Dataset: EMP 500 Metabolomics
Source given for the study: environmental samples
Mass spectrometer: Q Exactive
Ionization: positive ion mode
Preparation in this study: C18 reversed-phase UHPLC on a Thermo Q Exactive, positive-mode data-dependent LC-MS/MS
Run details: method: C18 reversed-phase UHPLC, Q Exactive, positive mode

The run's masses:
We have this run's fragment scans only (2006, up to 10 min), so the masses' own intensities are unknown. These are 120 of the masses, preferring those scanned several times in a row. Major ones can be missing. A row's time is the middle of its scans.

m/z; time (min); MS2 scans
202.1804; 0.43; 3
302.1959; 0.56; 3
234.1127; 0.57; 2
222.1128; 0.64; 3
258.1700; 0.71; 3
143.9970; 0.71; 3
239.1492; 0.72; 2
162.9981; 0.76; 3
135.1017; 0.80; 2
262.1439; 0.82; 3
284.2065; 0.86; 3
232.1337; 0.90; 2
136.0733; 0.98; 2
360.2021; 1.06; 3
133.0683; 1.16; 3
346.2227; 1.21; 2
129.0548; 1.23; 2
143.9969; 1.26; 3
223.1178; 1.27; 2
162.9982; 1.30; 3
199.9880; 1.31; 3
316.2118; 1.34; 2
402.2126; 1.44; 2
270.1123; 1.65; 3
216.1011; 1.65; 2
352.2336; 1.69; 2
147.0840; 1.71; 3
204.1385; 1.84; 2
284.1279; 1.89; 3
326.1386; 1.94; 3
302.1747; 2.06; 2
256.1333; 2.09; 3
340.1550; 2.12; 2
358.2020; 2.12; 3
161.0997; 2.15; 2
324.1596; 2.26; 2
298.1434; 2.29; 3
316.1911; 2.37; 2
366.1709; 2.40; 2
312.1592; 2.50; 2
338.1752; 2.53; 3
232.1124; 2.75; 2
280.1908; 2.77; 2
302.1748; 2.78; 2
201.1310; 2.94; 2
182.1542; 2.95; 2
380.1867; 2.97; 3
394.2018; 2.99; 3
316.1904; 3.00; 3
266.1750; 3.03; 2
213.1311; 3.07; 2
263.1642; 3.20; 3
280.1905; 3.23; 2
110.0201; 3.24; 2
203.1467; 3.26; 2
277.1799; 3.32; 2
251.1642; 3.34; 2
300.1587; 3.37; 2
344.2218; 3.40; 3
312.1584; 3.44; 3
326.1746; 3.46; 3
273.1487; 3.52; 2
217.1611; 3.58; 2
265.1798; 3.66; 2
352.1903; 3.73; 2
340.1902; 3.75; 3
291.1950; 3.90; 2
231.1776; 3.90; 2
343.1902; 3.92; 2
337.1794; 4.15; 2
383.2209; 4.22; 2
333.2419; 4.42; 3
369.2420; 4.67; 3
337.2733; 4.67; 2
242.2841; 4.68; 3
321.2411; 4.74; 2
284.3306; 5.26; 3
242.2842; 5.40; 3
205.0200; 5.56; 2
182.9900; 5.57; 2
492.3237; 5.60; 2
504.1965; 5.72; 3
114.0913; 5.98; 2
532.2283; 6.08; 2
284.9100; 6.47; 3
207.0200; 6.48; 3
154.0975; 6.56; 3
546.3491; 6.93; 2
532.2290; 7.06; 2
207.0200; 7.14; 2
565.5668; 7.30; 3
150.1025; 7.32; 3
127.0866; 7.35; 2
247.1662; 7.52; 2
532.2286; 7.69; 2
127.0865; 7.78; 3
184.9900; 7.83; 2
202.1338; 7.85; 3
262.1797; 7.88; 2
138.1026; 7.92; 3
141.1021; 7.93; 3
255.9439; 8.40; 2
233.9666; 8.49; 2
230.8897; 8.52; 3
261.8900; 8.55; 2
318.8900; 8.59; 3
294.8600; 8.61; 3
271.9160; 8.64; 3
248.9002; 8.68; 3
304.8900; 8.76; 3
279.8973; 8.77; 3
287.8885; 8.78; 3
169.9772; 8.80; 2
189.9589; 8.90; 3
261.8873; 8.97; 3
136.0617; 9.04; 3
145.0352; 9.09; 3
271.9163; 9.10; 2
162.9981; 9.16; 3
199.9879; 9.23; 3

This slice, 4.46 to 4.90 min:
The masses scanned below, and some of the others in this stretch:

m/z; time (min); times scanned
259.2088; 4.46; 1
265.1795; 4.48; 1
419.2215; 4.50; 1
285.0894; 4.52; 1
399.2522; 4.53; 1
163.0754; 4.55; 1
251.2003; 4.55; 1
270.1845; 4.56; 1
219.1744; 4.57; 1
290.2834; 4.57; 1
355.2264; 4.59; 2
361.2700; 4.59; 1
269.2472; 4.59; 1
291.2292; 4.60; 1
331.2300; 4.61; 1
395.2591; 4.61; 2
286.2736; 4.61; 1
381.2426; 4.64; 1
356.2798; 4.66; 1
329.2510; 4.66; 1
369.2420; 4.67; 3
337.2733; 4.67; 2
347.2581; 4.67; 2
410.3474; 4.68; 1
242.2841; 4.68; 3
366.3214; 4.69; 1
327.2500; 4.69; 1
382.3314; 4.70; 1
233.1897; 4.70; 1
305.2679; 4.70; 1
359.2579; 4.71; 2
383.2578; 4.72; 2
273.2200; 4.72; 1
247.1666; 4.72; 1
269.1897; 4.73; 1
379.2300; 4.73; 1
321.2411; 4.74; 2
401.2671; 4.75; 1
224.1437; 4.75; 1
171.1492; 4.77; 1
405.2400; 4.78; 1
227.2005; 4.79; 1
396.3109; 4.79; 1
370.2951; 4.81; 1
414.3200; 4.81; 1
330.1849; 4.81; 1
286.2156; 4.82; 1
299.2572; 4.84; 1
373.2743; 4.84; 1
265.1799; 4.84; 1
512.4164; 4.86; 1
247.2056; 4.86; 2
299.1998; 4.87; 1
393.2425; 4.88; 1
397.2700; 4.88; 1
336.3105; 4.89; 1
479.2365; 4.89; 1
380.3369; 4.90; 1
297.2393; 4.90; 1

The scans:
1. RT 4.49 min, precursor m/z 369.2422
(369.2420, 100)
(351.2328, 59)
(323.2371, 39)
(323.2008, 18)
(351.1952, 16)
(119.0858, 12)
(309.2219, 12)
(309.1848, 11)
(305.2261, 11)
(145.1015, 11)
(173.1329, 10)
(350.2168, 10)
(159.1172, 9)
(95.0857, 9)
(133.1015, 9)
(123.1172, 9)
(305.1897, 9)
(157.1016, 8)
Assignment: Composition C24H33O3+; not identified further.
Peak formulas, by exact mass:
m/z 95.0857 C7H11+
m/z 119.0858 C9H11+
m/z 123.1172 C9H15+
m/z 133.1015 C10H13+
m/z 145.1015 C11H13+
m/z 157.1016 C12H13+
m/z 159.1172 C12H15+
m/z 173.1329 C13H17+
m/z 305.1897 C22H25O+
m/z 305.2261 C23H29+
m/z 309.1848 C21H25O2+
m/z 309.2219 C22H29O+
m/z 323.2008 C22H27O2+
m/z 323.2371 C23H31O+
m/z 351.2328 C24H31O2+
m/z 369.2420 C24H33O3+ precursor

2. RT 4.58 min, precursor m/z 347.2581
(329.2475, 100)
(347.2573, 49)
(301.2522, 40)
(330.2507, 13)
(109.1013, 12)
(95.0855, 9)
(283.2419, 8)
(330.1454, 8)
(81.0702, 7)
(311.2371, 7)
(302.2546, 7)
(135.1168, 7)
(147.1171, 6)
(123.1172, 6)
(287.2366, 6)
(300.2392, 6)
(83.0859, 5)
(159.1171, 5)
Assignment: Composition C22H35O3+; not identified further.
Peak formulas, by exact mass:
m/z 81.0702 C6H9+
m/z 83.0859 C6H11+
m/z 95.0855 C7H11+
m/z 109.1013 C8H13+
m/z 123.1172 C9H15+
m/z 135.1168 C10H15+
m/z 147.1171 C11H15+
m/z 159.1171 C12H15+
m/z 283.2419 C21H31+
m/z 287.2366 C20H31O+
m/z 301.2522 C21H33O+
m/z 311.2371 C22H31O+
m/z 329.2475 C22H33O2+
m/z 347.2573 C22H35O3+ precursor

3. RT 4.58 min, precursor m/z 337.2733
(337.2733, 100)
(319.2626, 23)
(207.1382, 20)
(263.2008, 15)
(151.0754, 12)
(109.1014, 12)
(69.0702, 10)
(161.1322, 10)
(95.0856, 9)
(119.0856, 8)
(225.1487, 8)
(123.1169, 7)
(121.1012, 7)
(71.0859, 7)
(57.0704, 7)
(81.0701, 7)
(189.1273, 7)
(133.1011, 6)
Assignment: Composition C21H37O3+; not identified further.
Peak formulas, by exact mass:
m/z 57.0704 C4H9+
m/z 69.0702 C5H9+
m/z 71.0859 C5H11+
m/z 81.0701 C6H9+
m/z 95.0856 C7H11+
m/z 109.1014 C8H13+
m/z 119.0856 C9H11+
m/z 121.1012 C9H13+
m/z 123.1169 C9H15+
m/z 133.1011 C10H13+
m/z 151.0754 C9H11O2+
m/z 161.1322 C12H17+
m/z 207.1382 C13H19O2+
m/z 225.1487 C13H21O3+
m/z 263.2008 C17H27O2+
m/z 319.2626 C21H35O2+
m/z 337.2733 C21H37O3+ precursor

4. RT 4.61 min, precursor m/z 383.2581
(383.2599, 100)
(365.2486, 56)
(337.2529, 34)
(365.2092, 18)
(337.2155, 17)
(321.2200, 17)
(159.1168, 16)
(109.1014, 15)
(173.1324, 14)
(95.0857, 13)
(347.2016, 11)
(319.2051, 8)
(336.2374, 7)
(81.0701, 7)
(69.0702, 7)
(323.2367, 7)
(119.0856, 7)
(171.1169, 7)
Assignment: Composition C25H35O3+; not identified further.
Ranked candidates for C25H36O4 [M+H-H2O]+:
Ophiobolin A, CC(C)=CC1CC(C)C2(CCC3(C)CC4C(C(=O)CC4(C)O)C(C=O)=CCC32)O1, p=14%
Asperophiobolin F, CC1=CC(=O)C2C(C=O)=CCC3C(C(C)C=CC(O)C(C)(C)O)CCC3(C)CC12, p=6%
something else, p=80%
Peak formulas, by exact mass:
m/z 69.0702 C5H9+
m/z 81.0701 C6H9+
m/z 95.0857 C7H11+
m/z 109.1014 C8H13+
m/z 119.0856 C9H11+
m/z 159.1168 C12H15+
m/z 171.1169 C13H15+
m/z 173.1324 C13H17+
m/z 319.2051 C23H27O+
m/z 321.2200 C23H29O+
m/z 323.2367 C23H31O+
m/z 337.2155 C23H29O2+
m/z 337.2529 C24H33O+
m/z 365.2486 C25H33O2+
m/z 383.2599 C25H35O3+ precursor

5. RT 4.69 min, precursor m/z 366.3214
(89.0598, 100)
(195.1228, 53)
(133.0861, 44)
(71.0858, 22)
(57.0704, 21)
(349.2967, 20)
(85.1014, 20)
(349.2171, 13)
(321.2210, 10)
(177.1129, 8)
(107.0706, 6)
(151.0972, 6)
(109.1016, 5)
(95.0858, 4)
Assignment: C19H44NO5+; most likely C19H40O5 as [M+NH4]+. No structure assigned. Class: Organooxygen compounds.
Ranked candidates for C19H40O5 [M+NH4]+:
2-[2-[2-(2-undecoxyethoxy)ethoxy]ethoxy]ethanol, CCCCCCCCCCCOCCOCCOCCOCCO, p=50%
2-[2-[2-[2-(9-methyldecoxy)ethoxy]ethoxy]ethoxy]ethanol, CC(C)CCCCCCCCOCCOCCOCCOCCO, p=4%
something else, p=46%
Peak formulas, by exact mass:
m/z 57.0704 C4H9+
m/z 71.0858 C5H11+
m/z 85.1014 C6H13+
m/z 95.0858 C7H11+
m/z 107.0706 C4H11O3+
m/z 109.1016 C8H13+
m/z 151.0972 C6H15O4+
m/z 195.1228 C8H19O5+
m/z 349.2967 C19H41O5+

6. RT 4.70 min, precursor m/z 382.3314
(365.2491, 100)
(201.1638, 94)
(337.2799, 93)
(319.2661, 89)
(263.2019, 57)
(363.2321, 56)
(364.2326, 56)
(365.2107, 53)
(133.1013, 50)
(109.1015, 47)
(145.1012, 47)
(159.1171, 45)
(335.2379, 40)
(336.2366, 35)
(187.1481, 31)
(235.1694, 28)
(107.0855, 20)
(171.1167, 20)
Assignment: Ion formula probably C23H44NO3+.

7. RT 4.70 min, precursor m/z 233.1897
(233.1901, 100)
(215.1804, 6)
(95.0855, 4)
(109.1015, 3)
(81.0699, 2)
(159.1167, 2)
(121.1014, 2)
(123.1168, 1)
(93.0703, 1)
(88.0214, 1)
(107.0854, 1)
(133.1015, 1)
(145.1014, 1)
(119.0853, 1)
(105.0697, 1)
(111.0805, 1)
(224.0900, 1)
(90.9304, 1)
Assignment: Composition C16H25O+; not identified further.
Peak formulas, by exact mass:
m/z 81.0699 C6H9+
m/z 93.0703 C7H9+
m/z 95.0855 C7H11+
m/z 105.0697 C8H9+
m/z 107.0854 C8H11+
m/z 109.1015 C8H13+
m/z 111.0805 C7H11O+
m/z 119.0853 C9H11+
m/z 121.1014 C9H13+
m/z 123.1168 C9H15+
m/z 133.1015 C10H13+
m/z 145.1014 C11H13+
m/z 159.1167 C12H15+
m/z 215.1804 C16H23+
m/z 233.1901 C16H25O+ precursor

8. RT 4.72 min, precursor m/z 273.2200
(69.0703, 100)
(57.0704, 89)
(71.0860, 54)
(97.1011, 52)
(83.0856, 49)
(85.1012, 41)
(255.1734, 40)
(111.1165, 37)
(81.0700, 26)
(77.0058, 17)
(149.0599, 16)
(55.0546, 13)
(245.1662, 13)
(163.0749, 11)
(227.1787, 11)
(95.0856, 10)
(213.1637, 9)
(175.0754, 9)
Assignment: Mass differences fit C2H6O to 227.1787. Small ions: 111.1165 C8H15+, 97.1011 C7H13+, 95.0856 C7H11+, 85.1012 C6H13+, 83.0856 C6H11+, 81.0700 C6H9+, 71.0860 C5H11+, 69.0703 C5H9+, 57.0704 C4H9+, 55.0546 C4H7+. Formula candidates: C19H29O+ 0.32. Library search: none.

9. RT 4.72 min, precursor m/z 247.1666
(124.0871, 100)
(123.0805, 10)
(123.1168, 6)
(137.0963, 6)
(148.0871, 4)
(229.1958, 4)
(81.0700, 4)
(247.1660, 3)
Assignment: Ion formula probably C12H19N6+.
Peak formulas, by exact mass:
m/z 124.0871 C6H10N3+
m/z 148.0871 C8H10N3+
m/z 247.1660 C12H19N6+ precursor

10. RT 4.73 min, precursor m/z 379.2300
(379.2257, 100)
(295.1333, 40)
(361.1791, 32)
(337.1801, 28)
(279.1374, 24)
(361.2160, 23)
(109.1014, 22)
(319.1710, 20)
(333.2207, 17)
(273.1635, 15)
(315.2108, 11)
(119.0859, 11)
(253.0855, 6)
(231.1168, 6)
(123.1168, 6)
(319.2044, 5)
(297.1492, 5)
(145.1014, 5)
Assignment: Small ions: 145.1014 C11H13+, 123.1168 C9H15+, 119.0859 C9H11+, 109.1014 C8H13+. Formula: undetermined. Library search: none.

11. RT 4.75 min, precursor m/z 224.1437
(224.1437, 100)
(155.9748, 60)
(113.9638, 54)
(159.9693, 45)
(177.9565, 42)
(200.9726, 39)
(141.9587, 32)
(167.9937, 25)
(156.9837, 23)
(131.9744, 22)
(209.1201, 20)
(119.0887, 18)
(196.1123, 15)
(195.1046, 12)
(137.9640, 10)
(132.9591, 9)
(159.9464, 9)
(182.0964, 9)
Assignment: Composition C16H18N+; not identified further. This scan alone may not settle the call. Some main peaks are unassigned, so the spectrum may be mixed.

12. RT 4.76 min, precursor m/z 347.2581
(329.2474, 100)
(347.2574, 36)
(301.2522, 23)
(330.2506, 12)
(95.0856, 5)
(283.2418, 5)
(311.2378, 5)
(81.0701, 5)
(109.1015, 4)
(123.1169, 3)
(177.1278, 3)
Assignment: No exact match. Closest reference: 12-Ketolithocholic acid, CC(CCC(=O)O)C1CCC2C3CCC4CC(O)CCC4(C)C3CC(=O)C12C ([M+H-H2O]+ 373.2737), shifted by -26.0157 (-C2H2). Ion formula C22H35O3+. Treat the relationship as a lead only.
Peak formulas, by exact mass:
m/z 81.0701 C6H9+
m/z 95.0856 C7H11+
m/z 109.1015 C8H13+
m/z 123.1169 C9H15+
m/z 283.2418 C21H31+
m/z 301.2522 C21H33O+
m/z 311.2378 C22H31O+
m/z 329.2474 C22H33O2+
m/z 347.2574 C22H35O3+ precursor

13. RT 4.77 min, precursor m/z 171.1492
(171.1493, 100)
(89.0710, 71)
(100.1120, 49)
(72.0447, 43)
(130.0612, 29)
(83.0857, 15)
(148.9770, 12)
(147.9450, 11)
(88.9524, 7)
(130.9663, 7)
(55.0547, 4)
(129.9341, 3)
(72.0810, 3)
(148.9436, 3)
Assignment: C9H19N2O+; most likely C9H18N2O as [M+H]+. No structure assigned.
Peak formulas, by exact mass:
m/z 55.0547 C4H7+
m/z 72.0447 C3H6NO+
m/z 72.0810 C4H10N+
m/z 83.0857 C6H11+
m/z 89.0710 C3H9N2O+
m/z 100.1120 C6H14N+
m/z 171.1493 C9H19N2O+ precursor

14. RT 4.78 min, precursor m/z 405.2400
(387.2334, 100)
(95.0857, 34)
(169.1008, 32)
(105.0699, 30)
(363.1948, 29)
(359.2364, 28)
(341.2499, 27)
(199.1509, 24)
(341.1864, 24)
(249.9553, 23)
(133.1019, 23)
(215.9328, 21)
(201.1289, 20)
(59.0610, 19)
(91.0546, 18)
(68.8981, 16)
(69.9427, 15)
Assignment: Mass differences fit C3H6 to 363.1948, CH2O2 to 359.2364. Small ions: 169.1008 C13H13+, 133.1019 C10H13+, 105.0699 C8H9+, 95.0857 C7H11+, 91.0546 C7H7+, 59.0610 C2H7N2+. Formula candidates: C19H37N2O5S+ 0.13. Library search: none.

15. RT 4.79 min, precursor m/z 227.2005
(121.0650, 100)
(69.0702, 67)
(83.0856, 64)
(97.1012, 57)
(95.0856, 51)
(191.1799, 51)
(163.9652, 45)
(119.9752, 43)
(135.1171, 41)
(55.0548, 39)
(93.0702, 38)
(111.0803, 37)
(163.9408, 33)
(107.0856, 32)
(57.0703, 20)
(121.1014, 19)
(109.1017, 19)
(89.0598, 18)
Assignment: Composition C14H27O2+; not identified further. Class: Fatty Acyls.
Peak formulas, by exact mass:
m/z 55.0548 C4H7+
m/z 57.0703 C4H9+
m/z 69.0702 C5H9+
m/z 83.0856 C6H11+
m/z 93.0702 C7H9+
m/z 95.0856 C7H11+
m/z 97.1012 C7H13+
m/z 107.0856 C8H11+
m/z 109.1017 C8H13+
m/z 111.0803 C7H11O+
m/z 121.1014 C9H13+
m/z 191.1799 C14H23+

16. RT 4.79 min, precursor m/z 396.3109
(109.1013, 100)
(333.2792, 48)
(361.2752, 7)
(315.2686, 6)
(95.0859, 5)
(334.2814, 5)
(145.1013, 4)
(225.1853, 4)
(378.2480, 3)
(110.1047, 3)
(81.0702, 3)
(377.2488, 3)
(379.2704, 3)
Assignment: C23H42NO4+; most likely C23H38O4 as [M+NH4]+. No structure assigned.
Peak formulas, by exact mass:
m/z 95.0859 C7H11+
m/z 109.1013 C8H13+
m/z 145.1013 C11H13+
m/z 315.2686 C22H35O+
m/z 333.2792 C22H37O2+
m/z 361.2752 C23H37O3+

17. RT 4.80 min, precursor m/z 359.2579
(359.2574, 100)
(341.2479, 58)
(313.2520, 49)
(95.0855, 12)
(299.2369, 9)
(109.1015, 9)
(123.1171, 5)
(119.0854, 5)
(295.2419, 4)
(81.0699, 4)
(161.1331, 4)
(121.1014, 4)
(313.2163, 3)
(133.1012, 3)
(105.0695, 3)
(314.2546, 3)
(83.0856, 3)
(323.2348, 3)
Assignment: Composition C23H35O3+; not identified further.
Peak formulas, by exact mass:
m/z 81.0699 C6H9+
m/z 83.0856 C6H11+
m/z 95.0855 C7H11+
m/z 105.0695 C8H9+
m/z 109.1015 C8H13+
m/z 119.0854 C9H11+
m/z 121.1014 C9H13+
m/z 123.1171 C9H15+
m/z 133.1012 C10H13+
m/z 161.1331 C12H17+
m/z 295.2419 C22H31+
m/z 299.2369 C21H31O+
m/z 313.2163 C21H29O2+
m/z 313.2520 C22H33O+
m/z 341.2479 C23H33O2+
m/z 359.2574 C23H35O3+ precursor

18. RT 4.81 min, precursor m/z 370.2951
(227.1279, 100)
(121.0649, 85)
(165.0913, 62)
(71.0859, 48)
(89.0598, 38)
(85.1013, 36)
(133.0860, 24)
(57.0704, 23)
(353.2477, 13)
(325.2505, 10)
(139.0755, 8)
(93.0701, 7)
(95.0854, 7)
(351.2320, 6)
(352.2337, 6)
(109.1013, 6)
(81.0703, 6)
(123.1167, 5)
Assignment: C21H40NO4+; most likely C21H36O4 as [M+NH4]+. No structure assigned. Class: Phenol ethers.
Peak formulas, by exact mass:
m/z 57.0704 C4H9+
m/z 71.0859 C5H11+
m/z 81.0703 C6H9+
m/z 85.1013 C6H13+
m/z 93.0701 C7H9+
m/z 95.0854 C7H11+
m/z 109.1013 C8H13+
m/z 121.0649 C8H9O+
m/z 123.1167 C9H15+
m/z 139.0755 C8H11O2+
m/z 165.0913 C10H13O2+
m/z 227.1279 C12H19O4+

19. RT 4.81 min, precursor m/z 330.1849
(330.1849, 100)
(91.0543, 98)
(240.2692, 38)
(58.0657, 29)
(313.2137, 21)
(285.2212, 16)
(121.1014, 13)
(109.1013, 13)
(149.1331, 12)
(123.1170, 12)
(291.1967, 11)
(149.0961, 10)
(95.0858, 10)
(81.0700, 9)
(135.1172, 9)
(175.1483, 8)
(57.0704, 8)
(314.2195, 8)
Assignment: Small ions: 149.1331 C11H17+, 135.1172 C10H15+, 123.1170 C9H15+, 121.1014 C9H13+, 109.1013 C8H13+, 95.0858 C7H11+, 91.0543 C7H7+, 81.0700 C6H9+, 58.0657 C3H8N+, 57.0704 C4H9+. Formula: undetermined. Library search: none.

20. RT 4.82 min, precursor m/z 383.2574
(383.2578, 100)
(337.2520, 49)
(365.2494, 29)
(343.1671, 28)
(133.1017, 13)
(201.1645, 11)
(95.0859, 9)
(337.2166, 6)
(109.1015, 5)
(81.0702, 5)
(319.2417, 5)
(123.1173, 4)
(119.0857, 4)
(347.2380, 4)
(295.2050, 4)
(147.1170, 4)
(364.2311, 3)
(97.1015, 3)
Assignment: Composition C25H35O3+; not identified further.
Peak formulas, by exact mass:
m/z 81.0702 C6H9+
m/z 95.0859 C7H11+
m/z 97.1015 C7H13+
m/z 109.1015 C8H13+
m/z 119.0857 C9H11+
m/z 123.1173 C9H15+
m/z 133.1017 C10H13+
m/z 147.1170 C11H15+
m/z 201.1645 C15H21+
m/z 295.2050 C21H27O+
m/z 319.2417 C24H31+
m/z 337.2166 C23H29O2+
m/z 337.2520 C24H33O+
m/z 347.2380 C25H31O+
m/z 365.2494 C25H33O2+
m/z 383.2578 C25H35O3+ precursor

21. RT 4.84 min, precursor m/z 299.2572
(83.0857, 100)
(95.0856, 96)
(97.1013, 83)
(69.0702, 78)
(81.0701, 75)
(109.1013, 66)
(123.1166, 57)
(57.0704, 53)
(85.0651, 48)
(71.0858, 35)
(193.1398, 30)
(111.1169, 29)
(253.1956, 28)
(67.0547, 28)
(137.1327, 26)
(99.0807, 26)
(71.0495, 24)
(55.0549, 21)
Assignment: Composition C18H35O3+; not identified further.
Peak formulas, by exact mass:
m/z 55.0549 C4H7+
m/z 57.0704 C4H9+
m/z 67.0547 C5H7+
m/z 69.0702 C5H9+
m/z 71.0495 C4H7O+
m/z 71.0858 C5H11+
m/z 81.0701 C6H9+
m/z 83.0857 C6H11+
m/z 85.0651 C5H9O+
m/z 95.0856 C7H11+
m/z 97.1013 C7H13+
m/z 99.0807 C6H11O+
m/z 109.1013 C8H13+
m/z 111.1169 C8H15+
m/z 123.1166 C9H15+
m/z 137.1327 C10H17+

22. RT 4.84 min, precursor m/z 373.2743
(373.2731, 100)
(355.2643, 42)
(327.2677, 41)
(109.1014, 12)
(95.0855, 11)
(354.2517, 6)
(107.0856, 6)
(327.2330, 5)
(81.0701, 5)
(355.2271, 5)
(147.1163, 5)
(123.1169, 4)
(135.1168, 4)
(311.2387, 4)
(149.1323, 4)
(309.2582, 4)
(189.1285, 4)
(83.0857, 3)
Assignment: Composition C24H37O3+; not identified further.
Peak formulas, by exact mass:
m/z 81.0701 C6H9+
m/z 83.0857 C6H11+
m/z 95.0855 C7H11+
m/z 107.0856 C8H11+
m/z 109.1014 C8H13+
m/z 123.1169 C9H15+
m/z 135.1168 C10H15+
m/z 147.1163 C11H15+
m/z 149.1323 C11H17+
m/z 189.1285 C13H17O+
m/z 309.2582 C23H33+
m/z 311.2387 C22H31O+
m/z 327.2330 C22H31O2+
m/z 327.2677 C23H35O+
m/z 355.2643 C24H35O2+
m/z 373.2731 C24H37O3+ precursor

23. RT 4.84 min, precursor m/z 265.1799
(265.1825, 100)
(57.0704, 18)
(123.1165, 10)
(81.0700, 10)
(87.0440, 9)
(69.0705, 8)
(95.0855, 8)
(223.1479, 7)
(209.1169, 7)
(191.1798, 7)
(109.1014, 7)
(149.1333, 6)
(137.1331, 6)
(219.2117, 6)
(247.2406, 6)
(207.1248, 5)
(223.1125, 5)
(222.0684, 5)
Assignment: Mass differences fit C4H8 to 209.1169, C2H2O3 to 191.1798. Formula candidates: C16H25O3+ 0.55. Assuming C16H25O3+: fragment formulas: 209.1169 C12H17O3+, 191.1798 C14H23+, 149.1333 C11H17+, 137.1331 C10H17+, 123.1165 C9H15+, 109.1014 C8H13+, 95.0855 C7H11+, 87.0440 C4H7O2+, 81.0700 C6H9+, 69.0705 C5H9+, 57.0704 C4H9+. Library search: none.

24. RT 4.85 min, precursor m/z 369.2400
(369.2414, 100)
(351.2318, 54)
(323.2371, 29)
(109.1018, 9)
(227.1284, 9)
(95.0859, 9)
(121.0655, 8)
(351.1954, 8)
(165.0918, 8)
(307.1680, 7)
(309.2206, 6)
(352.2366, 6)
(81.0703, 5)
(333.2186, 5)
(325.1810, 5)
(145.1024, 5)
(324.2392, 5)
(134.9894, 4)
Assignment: Ion formula probably C22H34NaO3+.
Peak formulas, by exact mass:
m/z 81.0703 C6H9+
m/z 95.0859 C7H11+
m/z 109.1018 C8H13+
m/z 121.0655 C8H9O+
m/z 165.0918 C10H13O2+
m/z 351.2318 C22H32NaO2+
m/z 369.2414 C22H34NaO3+ precursor

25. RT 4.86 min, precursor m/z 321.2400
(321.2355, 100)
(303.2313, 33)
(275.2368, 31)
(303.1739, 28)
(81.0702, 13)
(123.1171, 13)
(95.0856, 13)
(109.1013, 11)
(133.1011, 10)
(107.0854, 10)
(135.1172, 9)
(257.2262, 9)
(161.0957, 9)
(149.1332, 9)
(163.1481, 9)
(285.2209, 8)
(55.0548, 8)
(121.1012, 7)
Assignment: Composition C18H34NaO3+; not identified further. This ion alone may not settle the call.
Peak formulas, by exact mass:
m/z 55.0548 C4H7+
m/z 81.0702 C6H9+
m/z 95.0856 C7H11+
m/z 107.0854 C8H11+
m/z 109.1013 C8H13+
m/z 121.1012 C9H13+
m/z 123.1171 C9H15+
m/z 133.1011 C10H13+
m/z 135.1172 C10H15+
m/z 149.1332 C11H17+
m/z 163.1481 C12H19+
m/z 303.2313 C18H32NaO2+

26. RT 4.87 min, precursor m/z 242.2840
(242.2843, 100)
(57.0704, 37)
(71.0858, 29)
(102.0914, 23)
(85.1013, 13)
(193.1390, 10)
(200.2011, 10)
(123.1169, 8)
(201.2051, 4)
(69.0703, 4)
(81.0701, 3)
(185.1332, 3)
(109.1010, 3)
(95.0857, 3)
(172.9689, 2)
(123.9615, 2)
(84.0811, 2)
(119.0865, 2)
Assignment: Composition C16H36N+; not identified further. Class: Organonitrogen compounds.
Peak formulas, by exact mass:
m/z 57.0704 C4H9+
m/z 69.0703 C5H9+
m/z 71.0858 C5H11+
m/z 85.1013 C6H13+
m/z 242.2843 C16H36N+ precursor

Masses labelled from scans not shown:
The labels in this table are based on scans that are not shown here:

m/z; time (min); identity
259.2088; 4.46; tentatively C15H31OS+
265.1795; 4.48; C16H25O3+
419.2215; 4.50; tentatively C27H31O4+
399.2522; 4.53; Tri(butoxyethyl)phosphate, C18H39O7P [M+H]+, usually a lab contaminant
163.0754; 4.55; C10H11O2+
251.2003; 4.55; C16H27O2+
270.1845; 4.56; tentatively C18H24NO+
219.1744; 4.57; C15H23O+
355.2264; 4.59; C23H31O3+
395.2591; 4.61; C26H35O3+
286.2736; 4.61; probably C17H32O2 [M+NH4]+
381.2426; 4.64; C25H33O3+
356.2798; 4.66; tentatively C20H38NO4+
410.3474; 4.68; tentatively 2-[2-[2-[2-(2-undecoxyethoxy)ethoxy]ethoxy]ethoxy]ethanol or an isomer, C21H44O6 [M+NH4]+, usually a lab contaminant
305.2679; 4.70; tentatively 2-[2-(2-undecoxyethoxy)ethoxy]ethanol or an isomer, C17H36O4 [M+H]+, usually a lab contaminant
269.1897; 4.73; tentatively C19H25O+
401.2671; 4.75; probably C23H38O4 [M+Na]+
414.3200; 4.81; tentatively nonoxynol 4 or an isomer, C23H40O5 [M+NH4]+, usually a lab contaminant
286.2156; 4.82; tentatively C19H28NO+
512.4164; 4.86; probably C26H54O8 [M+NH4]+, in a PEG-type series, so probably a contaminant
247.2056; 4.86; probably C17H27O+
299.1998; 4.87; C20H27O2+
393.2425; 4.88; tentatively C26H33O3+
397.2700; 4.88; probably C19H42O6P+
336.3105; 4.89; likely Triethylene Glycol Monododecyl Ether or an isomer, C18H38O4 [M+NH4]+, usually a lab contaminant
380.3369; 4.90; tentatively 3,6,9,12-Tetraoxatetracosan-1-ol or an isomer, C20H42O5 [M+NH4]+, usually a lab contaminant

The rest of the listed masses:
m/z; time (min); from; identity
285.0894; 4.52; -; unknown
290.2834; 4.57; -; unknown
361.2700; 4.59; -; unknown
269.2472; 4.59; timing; probably [M+H]+ of the molecule that gives 286.2736 (C17H32O2)
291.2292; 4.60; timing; probably [M+Na]+ of the molecule that gives 286.2736 (C17H32O2)
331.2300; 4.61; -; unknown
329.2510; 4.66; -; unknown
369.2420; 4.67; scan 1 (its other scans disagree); C24H33O3+
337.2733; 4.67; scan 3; C21H37O3+
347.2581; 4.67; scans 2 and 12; C22H35O3+
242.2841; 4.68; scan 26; C16H36N+
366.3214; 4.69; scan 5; probably C19H40O5 [M+NH4]+
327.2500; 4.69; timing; probably [M+Na]+ of the molecule that gives 305.2679 (tentatively 2-[2-(2-undecoxyethoxy)ethoxy]ethanol or an isomer), usually a lab contaminant
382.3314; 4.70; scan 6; tentatively C23H44NO3+
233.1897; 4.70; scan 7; C16H25O+
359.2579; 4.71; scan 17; C23H35O3+
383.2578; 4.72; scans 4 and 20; C25H35O3+
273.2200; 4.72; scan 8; unknown
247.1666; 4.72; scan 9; tentatively C12H19N6+
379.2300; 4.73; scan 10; unknown
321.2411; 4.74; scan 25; probably C18H34NaO3+
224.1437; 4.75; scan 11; probably C16H18N+ (the spectrum may be mixed)
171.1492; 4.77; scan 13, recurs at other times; probably C9H18N2O [M+H]+ (perhaps background, or a peak's tail)
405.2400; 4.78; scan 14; unknown
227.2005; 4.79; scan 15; C14H27O2+
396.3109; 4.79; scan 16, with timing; probably [M+NH4]+ of the molecule that gives 401.2671 (C23H38O4)
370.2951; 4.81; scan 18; probably C21H36O4 [M+NH4]+
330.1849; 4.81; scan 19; unknown
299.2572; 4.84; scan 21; C18H35O3+
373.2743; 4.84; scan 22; C24H37O3+
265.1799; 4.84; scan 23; unknown
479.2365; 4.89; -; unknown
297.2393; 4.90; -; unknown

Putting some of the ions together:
- At 4.61 min, 3 masses probably come from one molecule, C17H32O2: 286.2736 [M+NH4]+, 269.2472 [M+H]+ and 291.2292 [M+Na]+.
- At 4.70 min, 2 masses probably come from one molecule, tentatively 2-[2-(2-undecoxyethoxy)ethoxy]ethanol or an isomer (C17H36O4), usually a lab contaminant: 305.2679 [M+H]+ and 327.2500 [M+Na]+.
- At 4.75 min, 2 masses probably come from one molecule, C23H38O4: 401.2671 [M+Na]+ and 396.3109 [M+NH4]+.